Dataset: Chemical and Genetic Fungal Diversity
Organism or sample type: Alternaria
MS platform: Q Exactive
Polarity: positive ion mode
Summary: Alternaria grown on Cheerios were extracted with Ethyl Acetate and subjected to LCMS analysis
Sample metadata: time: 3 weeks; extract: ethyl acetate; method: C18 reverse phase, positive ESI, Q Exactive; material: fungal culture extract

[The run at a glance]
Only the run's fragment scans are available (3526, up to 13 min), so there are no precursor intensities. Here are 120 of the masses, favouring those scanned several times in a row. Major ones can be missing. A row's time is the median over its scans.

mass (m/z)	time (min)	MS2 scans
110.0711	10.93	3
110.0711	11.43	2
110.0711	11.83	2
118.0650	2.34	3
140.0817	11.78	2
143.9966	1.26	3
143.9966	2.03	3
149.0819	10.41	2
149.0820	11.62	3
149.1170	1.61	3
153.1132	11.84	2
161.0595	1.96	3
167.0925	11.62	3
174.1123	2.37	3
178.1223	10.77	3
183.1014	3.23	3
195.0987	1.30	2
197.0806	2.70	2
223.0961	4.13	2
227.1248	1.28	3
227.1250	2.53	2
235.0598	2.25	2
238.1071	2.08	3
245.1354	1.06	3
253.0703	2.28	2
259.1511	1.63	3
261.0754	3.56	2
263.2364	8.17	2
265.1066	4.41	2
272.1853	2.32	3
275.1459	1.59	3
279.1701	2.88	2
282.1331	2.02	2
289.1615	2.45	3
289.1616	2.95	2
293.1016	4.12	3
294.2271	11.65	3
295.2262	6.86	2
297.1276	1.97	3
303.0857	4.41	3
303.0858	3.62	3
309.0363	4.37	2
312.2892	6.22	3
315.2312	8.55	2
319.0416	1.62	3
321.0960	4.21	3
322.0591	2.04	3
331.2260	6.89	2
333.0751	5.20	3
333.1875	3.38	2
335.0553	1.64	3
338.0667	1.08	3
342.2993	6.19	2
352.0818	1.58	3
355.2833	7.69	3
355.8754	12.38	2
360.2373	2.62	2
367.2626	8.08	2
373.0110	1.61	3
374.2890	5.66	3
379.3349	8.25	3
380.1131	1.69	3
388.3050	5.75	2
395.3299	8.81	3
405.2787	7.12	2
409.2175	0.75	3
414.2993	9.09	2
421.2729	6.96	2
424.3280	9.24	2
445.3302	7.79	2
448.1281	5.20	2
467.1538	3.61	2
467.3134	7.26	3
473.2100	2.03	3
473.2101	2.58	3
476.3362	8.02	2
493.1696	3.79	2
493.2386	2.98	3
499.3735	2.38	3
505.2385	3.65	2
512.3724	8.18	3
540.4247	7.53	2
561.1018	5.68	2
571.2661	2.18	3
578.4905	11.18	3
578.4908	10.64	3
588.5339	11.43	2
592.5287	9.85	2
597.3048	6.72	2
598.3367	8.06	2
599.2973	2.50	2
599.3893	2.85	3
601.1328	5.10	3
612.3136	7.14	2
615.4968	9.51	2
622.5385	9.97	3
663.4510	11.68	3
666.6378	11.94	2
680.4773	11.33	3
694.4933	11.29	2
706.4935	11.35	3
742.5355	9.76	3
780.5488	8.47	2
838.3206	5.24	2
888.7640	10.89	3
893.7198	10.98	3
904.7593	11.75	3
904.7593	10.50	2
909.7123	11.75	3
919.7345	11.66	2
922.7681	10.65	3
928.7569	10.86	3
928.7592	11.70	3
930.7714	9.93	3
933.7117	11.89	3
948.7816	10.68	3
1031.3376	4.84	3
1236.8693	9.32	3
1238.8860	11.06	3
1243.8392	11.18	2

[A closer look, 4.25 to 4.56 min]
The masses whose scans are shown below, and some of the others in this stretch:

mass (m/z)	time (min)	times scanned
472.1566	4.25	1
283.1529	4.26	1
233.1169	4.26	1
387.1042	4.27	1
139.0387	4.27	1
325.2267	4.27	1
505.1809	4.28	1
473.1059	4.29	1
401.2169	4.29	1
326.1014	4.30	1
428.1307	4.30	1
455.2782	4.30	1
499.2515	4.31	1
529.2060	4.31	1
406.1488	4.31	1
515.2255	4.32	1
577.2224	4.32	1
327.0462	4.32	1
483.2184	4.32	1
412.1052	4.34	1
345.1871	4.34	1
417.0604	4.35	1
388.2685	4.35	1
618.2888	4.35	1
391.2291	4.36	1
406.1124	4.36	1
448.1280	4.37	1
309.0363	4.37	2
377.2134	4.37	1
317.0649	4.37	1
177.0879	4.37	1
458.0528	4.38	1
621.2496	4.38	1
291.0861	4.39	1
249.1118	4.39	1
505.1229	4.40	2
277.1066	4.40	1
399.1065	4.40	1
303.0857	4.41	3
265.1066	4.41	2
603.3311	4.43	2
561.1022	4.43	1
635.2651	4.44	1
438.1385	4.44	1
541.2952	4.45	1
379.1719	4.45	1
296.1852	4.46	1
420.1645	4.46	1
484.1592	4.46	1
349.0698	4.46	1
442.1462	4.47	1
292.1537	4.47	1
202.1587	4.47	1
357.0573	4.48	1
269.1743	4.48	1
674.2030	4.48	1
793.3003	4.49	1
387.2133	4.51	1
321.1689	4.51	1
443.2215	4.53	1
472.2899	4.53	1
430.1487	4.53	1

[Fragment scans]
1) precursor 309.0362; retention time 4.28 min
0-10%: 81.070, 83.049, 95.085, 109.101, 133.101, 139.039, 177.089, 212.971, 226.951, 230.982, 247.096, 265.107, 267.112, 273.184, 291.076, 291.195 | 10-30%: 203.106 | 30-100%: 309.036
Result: Best ion formula, uncertain: C15H10NaO6+. This scan alone may not settle the call.

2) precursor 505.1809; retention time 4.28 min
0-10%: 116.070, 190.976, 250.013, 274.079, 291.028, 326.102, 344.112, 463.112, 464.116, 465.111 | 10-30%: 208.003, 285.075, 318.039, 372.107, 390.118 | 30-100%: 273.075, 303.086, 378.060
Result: Best ion formula, uncertain: C24H29N2O10+. Estimated probability 0.63.
Annotated peaks: 116.070 C5H10NO2+; 273.075 C15H13O5+; 285.075 C16H13O5+; 303.086 C16H15O6+; 326.102 C18H16NO5+; 344.112 C18H18NO6+; 372.107 C19H18NO7+; 390.118 C19H20NO8+

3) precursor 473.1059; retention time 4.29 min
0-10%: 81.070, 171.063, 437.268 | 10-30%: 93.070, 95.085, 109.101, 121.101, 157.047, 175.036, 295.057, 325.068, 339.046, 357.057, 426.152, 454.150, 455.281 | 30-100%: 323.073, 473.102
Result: Formula candidates: C21H22NaO11+, score 0.32. Fragments with one fitting formula: 121.101 C9H13+, 109.101 C8H13+, 95.085 C7H11+, 93.070 C7H9+, 81.070 C6H9+.

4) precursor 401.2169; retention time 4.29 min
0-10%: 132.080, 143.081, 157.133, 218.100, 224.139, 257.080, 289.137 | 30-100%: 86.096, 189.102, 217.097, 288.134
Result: [M+H]+ of C21H28N4O4; a weak lead is CC(C)CC1NC(=O)C(C)NC(=O)CNC(=O)C(=Cc2ccccc2)N(C)C1=O or something close to it. Estimated probability 0.51. Likely class: Carboxylic acids and derivatives.
Possible structures for C21H28N4O4 [M+H]+ (probability): CC(C)CC1NC(=O)C(C)NC(=O)CNC(=O)C(=Cc2ccccc2)N(C)C1=O (0.22); CCC(C)C1NC(=O)C(C)NC(=O)CNC(=O)C(=Cc2ccccc2)N(C)C1=O (in silico) (0.03); something else (0.75)
Annotated peaks: 86.096 C5H12N+; 132.080 C9H10N+; 143.081 C6H11N2O2+; 157.133 C8H17N2O+; 189.102 C11H13N2O+; 217.097 C12H13N2O2+; 224.139 C11H18N3O2+; 257.080 C15H13O4+; 288.134 C15H18N3O3+

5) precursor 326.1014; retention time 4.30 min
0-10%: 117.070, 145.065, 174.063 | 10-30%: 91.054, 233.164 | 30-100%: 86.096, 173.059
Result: Ion formula C18H16NO5+; adduct and structure open. Estimated probability 1.00. Likely class: Benzene and substituted derivatives.
Annotated peaks: 91.054 C7H7+; 117.070 C9H9+; 145.065 C10H9O+; 173.059 C11H9O2+

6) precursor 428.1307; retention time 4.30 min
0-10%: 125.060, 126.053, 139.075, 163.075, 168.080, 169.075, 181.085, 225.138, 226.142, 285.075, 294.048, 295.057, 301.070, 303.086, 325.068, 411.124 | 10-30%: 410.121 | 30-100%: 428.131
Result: Best ion formula, uncertain: C20H23NNaO8+. Estimated probability 0.59.
Annotated peaks: 125.060 C7H9O2+; 126.053 C4H9NNaO2+; 139.075 C8H11O2+; 163.075 C10H11O2+; 168.080 C12H10N+; 181.085 C10H13O3+; 285.075 C16H13O5+; 295.057 C15H12NaO5+; 301.070 C16H13O6+; 303.086 C16H15O6+; 325.068 C16H14NaO6+; 410.121 C20H21NNaO7+; 428.131 precursor

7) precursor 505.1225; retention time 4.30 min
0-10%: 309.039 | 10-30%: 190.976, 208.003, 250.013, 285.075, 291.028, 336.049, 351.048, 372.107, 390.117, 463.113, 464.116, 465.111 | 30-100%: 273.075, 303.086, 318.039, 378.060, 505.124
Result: Formula candidates: C18H25N4O11S+, score 0.34. Precursor loses C2H2O to 463.113.

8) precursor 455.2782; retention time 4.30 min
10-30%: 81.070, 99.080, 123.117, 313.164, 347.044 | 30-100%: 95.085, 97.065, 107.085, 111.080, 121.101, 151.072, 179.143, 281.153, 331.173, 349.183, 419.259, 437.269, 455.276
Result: Ion formula C28H39O5+; adduct and structure open. This scan alone may not settle the call. Estimated probability 0.97.
Annotated peaks: 81.070 C6H9+; 95.085 C7H11+; 97.065 C6H9O+; 99.080 C6H11O+; 107.085 C8H11+; 111.080 C7H11O+; 121.101 C9H13+; 123.117 C9H15+; 179.143 C12H19O+; 281.153 C19H21O2+; 419.259 C28H35O3+; 437.269 C28H37O4+; 455.276 precursor

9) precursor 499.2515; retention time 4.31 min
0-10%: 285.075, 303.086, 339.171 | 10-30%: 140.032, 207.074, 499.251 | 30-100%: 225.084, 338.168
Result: Best ion formula, uncertain: C24H36N4NaO6+. Estimated probability 0.54.
Annotated peaks: 140.032 C4H7NNaO3+; 207.074 C8H12N2NaO3+; 225.084 C8H14N2NaO4+; 285.075 C16H13O5+; 303.086 C16H15O6+; 338.168 C14H25N3NaO5+; 499.251 precursor

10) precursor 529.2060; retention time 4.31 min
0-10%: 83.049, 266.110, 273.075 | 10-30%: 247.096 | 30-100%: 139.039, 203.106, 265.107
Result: Ion formula C28H33O10+; adduct and structure open. Estimated probability 0.99.
Annotated peaks: 83.049 C5H7O+; 139.039 C7H7O3+; 203.106 C13H15O2+; 247.096 C14H15O4+; 265.107 C14H17O5+; 273.075 C15H13O5+

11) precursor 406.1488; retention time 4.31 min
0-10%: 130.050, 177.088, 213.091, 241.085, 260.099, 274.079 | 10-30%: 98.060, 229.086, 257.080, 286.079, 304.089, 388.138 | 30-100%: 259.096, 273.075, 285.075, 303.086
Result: Ion C20H24NO8+, likely [M+H]+ of C20H23NO8; structure open. Estimated probability 1.00. Likely class: Benzene and substituted derivatives.
Possible structures for C20H23NO8 [M+H]+ (probability): COc1cc(O)c(Oc2cc(C)cc(O)c2C(=O)NCCCC(=O)O)c(CO)c1 (in silico) (0.18); something else (0.82)
Annotated peaks: 98.060 C5H8NO+; 130.050 C5H8NO3+; 213.091 C14H13O2+; 229.086 C14H13O3+; 241.085 C15H13O3+; 257.080 C15H13O4+; 259.096 C15H15O4+; 273.075 C15H13O5+; 285.075 C16H13O5+; 303.086 C16H15O6+; 388.138 C20H22NO7+

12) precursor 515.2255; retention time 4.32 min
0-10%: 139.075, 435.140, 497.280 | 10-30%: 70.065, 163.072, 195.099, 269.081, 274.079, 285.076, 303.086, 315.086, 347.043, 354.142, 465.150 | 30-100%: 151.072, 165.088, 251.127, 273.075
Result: Fragments with one fitting formula: 70.065 C4H8N+.

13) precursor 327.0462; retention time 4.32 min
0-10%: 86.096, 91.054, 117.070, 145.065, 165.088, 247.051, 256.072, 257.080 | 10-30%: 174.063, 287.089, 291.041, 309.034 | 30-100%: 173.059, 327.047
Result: Best ion formula, uncertain: C15H12NaO7+. Another ion of the same compound would help confirm this. Estimated probability 0.89.
Annotated peaks: 91.054 C7H7+; 117.070 C9H9+; 145.065 C10H9O+; 173.059 C11H9O2+; 327.047 precursor

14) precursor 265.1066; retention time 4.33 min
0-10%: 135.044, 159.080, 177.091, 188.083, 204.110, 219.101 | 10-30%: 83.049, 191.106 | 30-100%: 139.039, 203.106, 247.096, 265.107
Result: Ion formula C14H17O5+; adduct and structure open. Estimated probability 1.00.
Annotated peaks: 83.049 C5H7O+; 135.044 C8H7O2+; 139.039 C7H7O3+; 159.080 C11H11O+; 177.091 C11H13O2+; 191.106 C12H15O2+; 203.106 C13H15O2+; 219.101 C13H15O3+; 247.096 C14H15O4+; 265.107 precursor

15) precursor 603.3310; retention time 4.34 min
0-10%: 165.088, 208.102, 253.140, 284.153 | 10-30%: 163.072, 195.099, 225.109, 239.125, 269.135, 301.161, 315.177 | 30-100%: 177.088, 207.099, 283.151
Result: Not annotated.

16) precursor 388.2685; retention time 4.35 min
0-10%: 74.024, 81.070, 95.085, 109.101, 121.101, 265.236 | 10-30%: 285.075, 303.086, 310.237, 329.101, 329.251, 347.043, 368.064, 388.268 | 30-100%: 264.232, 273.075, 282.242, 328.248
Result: Ion C20H38NO6+, likely [M+H]+ of C20H37NO6; structure open. Estimated probability 0.93.
Annotated peaks: 74.024 C2H4NO2+; 81.070 C6H9+; 95.085 C7H11+; 109.101 C8H13+; 121.101 C9H13+; 264.232 C17H30NO+; 282.242 C17H32NO2+; 310.237 C18H32NO3+; 328.248 C18H34NO4+; 388.268 precursor

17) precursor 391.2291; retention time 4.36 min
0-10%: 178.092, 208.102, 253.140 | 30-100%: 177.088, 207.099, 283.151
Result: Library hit: Hexa(methoxymethyl)melamine; C15H30N6O6; [M+H]+; C(OC)N(COC)c1nc(N(COC)COC)nc(N(COC)COC)n1. Compound class: Organonitrogen compounds.
Annotated peaks: 177.088 C7H9N6+; 207.099 C8H11N6O+

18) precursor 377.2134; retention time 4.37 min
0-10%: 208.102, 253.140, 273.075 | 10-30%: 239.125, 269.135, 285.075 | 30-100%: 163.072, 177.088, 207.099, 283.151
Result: C14H28N6O6, [M+H]+, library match (level 2). SMILES COCN(CO)c1nc(N(COC)COC)nc(N(COC)COC)n1.
Annotated peaks: 163.072 C6H7N6+; 177.088 C7H9N6+; 207.099 C8H11N6O+; 283.151 C11H19N6O3+

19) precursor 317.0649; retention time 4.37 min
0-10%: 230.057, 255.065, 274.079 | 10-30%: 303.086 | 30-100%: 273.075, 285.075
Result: Ion formula C16H13O7+; adduct and structure open. Estimated probability 1.00.
Annotated peaks: 255.065 C15H11O4+; 273.075 C15H13O5+

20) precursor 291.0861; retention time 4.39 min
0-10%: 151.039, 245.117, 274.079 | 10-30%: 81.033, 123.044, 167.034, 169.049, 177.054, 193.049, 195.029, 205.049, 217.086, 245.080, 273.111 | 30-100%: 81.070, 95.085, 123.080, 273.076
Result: Ion C15H15O6+, likely [M+H]+ of C15H14O6; structure open. Estimated probability 0.85.
Annotated peaks: 81.033 C5H5O+; 81.070 C6H9+; 95.085 C7H11+; 123.044 C7H7O2+; 123.080 C8H11O+; 151.039 C8H7O3+; 167.034 C8H7O4+; 169.049 C8H9O4+; 177.054 C10H9O3+; 193.049 C10H9O4+; 195.029 C9H7O5+; 205.049 C11H9O4+; 217.086 C13H13O3+; 245.080 C14H13O4+; 273.076 C15H13O5+

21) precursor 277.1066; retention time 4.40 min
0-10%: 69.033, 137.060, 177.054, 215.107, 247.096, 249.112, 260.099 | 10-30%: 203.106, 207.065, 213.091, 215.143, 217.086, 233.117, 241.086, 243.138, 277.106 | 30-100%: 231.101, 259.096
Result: Ion C15H17O5+, likely [M+H]+ of C15H16O5; structure open. Estimated probability 0.92.
Annotated peaks: 69.033 C4H5O+; 137.060 C8H9O2+; 177.054 C10H9O3+; 203.106 C13H15O2+; 207.065 C11H11O4+; 213.091 C14H13O2+; 217.086 C13H13O3+; 231.101 C14H15O3+; 233.117 C14H17O3+; 241.086 C15H13O3+; 247.096 C14H15O4+; 249.112 C14H17O4+; 259.096 C15H15O4+; 277.106 precursor

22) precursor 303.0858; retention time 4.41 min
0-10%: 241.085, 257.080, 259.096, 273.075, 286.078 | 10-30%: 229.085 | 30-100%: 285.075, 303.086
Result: Ion formula C16H15O6+; adduct and structure open. Estimated probability 1.00.
Annotated peaks: 229.085 C14H13O3+; 241.085 C15H13O3+; 257.080 C15H13O4+; 259.096 C15H15O4+; 273.075 C15H13O5+; 285.075 C16H13O5+; 303.086 precursor

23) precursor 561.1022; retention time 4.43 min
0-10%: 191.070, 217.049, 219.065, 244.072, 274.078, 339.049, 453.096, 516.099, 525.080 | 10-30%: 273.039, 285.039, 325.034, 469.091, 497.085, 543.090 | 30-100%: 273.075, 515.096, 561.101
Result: Ion C29H21O12+, likely [M+H]+ of C29H20O12; structure open. Estimated probability 0.96.
Possible structures for C29H20O12 [M+H]+ (probability): Alternarlactone B, COc1cc(O)c2c(c1)C1=CC(=O)C3(O)Oc4c(O)cc5oc(=O)c6c(O)cc(OC)cc6c5c4C3C1(C)OC2=O (0.11); Verrulactone E, COc1cc(O)c2c(c1)C1=CC(=O)C3(O)c4c(OC)cc(O)c5c(=O)oc6cc(O)c(O)c(c6c45)C3C1(C)OC2=O (0.05); something else (0.84)
Annotated peaks: 191.070 C11H11O3+; 217.049 C12H9O4+; 219.065 C12H11O4+; 273.039 C14H9O6+; 273.075 C15H13O5+; 285.039 C15H9O6+; 325.034 C17H9O7+; 339.049 C18H11O7+; 453.096 C27H17O7+; 469.091 C27H17O8+; 497.085 C28H17O9+; 515.096 C28H19O10+; 525.080 C29H17O10+; 543.090 C29H19O11+; 561.101 precursor

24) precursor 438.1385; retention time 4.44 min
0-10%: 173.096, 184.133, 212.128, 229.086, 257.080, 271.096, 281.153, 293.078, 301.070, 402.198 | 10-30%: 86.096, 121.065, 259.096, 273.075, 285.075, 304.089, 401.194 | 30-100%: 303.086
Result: Best ion formula, uncertain: C20H24NO10+. Estimated probability 0.83.
Annotated peaks: 121.065 C8H9O+; 173.096 C12H13O+; 184.133 C10H18NO2+; 212.128 C11H18NO3+; 229.086 C14H13O3+; 257.080 C15H13O4+; 259.096 C15H15O4+; 271.096 C16H15O4+; 273.075 C15H13O5+; 285.075 C16H13O5+; 301.070 C16H13O6+; 303.086 C16H15O6+

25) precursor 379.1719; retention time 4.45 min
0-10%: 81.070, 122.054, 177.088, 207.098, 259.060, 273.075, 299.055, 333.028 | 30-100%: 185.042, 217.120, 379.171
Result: Ion C18H28NaO7+, likely [M+Na]+ of C18H28O7; structure open. Estimated probability 0.95.
Possible structures for C18H28O7 [M+Na]+ (probability): C=CC1(C)CCCC(C)=C1CC(=O)OC1OC(CO)C(O)C(O)C1O (0.10); something else (0.90)
Annotated peaks: 81.070 C6H9+; 177.088 C9H14NaO2+; 185.042 C6H10NaO5+; 207.098 C10H16NaO3+; 217.120 C12H18NaO2+; 379.171 precursor

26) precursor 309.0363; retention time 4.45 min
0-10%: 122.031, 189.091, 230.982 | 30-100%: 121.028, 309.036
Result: Ion C15H10NaO6+, likely [M+Na]+ of C15H10O6; structure open. Estimated probability 0.76.
Annotated peaks: 121.028 C7H5O2+; 309.036 precursor

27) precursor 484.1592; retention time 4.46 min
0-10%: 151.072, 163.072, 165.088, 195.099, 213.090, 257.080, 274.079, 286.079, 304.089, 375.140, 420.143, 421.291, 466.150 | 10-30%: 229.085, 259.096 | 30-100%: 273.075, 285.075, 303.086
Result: Ion formula C25H26NO9+; adduct and structure open. Estimated probability 0.99.
Annotated peaks: 213.090 C14H13O2+; 229.085 C14H13O3+; 257.080 C15H13O4+; 259.096 C15H15O4+; 273.075 C15H13O5+; 285.075 C16H13O5+; 303.086 C16H15O6+; 420.143 C24H22NO6+; 466.150 C25H24NO8+

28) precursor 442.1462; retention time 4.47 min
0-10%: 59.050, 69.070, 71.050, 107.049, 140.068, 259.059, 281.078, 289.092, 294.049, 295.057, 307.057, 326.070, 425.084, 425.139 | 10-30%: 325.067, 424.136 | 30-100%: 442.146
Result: Ion C21H25NNaO8+, likely [M+Na]+ of C21H25NO8; structure open. Estimated probability 0.96. Likely class: Benzene and substituted derivatives.
Annotated peaks: 59.050 C3H7O+; 69.070 C5H9+; 71.050 C4H7O+; 107.049 C7H7O+; 140.068 C5H11NNaO2+; 259.059 C14H11O5+; 281.078 C15H14NaO4+; 289.092 C12H17O8+; 294.049 C15H11NaO5+•; 295.057 C15H12NaO5+; 307.057 C16H12NaO5+; 325.067 C16H14NaO6+; 424.136 C21H23NNaO7+; 442.146 precursor

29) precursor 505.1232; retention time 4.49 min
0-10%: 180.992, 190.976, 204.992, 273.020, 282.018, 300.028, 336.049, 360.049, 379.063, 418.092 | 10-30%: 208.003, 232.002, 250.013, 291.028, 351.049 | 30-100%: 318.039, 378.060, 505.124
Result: Formula candidates: C18H25N4O11S+, score 0.14.

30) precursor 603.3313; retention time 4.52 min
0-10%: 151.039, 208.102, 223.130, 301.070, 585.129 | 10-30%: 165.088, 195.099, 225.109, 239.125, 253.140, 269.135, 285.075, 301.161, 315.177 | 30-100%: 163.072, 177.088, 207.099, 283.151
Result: Not annotated.

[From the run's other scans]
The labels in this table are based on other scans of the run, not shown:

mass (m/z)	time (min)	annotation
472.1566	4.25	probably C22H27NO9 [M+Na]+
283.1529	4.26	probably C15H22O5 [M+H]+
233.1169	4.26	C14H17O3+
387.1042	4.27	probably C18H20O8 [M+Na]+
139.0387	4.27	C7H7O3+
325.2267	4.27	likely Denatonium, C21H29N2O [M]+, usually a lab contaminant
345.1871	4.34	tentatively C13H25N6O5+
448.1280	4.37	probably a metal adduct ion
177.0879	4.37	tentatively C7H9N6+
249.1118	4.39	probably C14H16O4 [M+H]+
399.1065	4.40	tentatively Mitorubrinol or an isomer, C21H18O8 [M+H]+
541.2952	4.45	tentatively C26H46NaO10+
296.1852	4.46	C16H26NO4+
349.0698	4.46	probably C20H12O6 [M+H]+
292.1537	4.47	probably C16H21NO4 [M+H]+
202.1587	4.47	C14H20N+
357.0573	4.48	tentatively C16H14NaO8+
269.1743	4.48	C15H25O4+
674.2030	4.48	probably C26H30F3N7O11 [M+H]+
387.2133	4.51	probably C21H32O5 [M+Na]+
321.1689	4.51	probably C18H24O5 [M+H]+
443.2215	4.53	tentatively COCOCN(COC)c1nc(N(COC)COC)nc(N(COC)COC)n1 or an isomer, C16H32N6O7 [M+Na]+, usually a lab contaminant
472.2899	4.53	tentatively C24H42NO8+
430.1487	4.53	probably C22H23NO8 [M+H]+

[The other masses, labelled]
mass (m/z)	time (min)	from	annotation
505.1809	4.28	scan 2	tentatively C24H29N2O10+
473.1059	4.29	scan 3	unknown
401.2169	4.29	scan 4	tentatively CC(C)CC1NC(=O)C(C)NC(=O)CNC(=O)C(=Cc2ccccc2)N(C)C1=O or an isomer, C21H28N4O4 [M+H]+
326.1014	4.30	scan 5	C18H16NO5+
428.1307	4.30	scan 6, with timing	probably [M+Na]+ of the molecule that gives 406.1488 (C20H23NO8)
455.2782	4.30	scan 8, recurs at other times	probably C28H39O5+ (perhaps background, or a peak's tail)
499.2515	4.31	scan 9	tentatively C24H36N4NaO6+
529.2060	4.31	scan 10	C28H33O10+
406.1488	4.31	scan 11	probably C20H23NO8 [M+H]+
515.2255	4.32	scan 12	unknown
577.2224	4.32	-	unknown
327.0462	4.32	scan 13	tentatively C15H12NaO7+
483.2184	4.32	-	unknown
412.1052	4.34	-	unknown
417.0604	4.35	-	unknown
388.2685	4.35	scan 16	probably C20H37NO6 [M+H]+
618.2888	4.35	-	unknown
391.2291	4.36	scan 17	putatively Hexa(methoxymethyl)melamine, C15H30N6O6 [M+H]+, usually a lab contaminant
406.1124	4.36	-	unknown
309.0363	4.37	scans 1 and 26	probably C15H10O6 [M+Na]+
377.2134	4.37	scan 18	putatively COCN(CO)c1nc(N(COC)COC)nc(N(COC)COC)n1, C14H28N6O6 [M+H]+, usually a lab contaminant
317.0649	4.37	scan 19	C16H13O7+
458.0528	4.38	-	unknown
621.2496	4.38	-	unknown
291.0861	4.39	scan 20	probably C15H14O6 [M+H]+
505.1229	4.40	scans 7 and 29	unknown
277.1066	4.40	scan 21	probably C15H16O5 [M+H]+
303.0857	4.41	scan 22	C16H15O6+
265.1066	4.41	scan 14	C14H17O5+
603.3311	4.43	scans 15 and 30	unknown
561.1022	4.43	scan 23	probably C29H20O12 [M+H]+
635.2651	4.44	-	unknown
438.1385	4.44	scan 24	tentatively C20H24NO10+
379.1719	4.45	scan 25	probably C18H28O7 [M+Na]+
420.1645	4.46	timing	probably [M+H]+ of the molecule that gives 442.1462 (C21H25NO8)
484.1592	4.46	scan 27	C25H26NO9+
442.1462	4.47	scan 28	probably C21H25NO8 [M+Na]+
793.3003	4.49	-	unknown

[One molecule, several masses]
- At 4.31 min, 2 masses probably come from one molecule, C20H23NO8: 406.1488 [M+H]+ and 428.1307 [M+Na]+.
- At 4.47 min, 2 masses probably come from one molecule, C21H25NO8: 442.1462 [M+Na]+ and 420.1645 [M+H]+.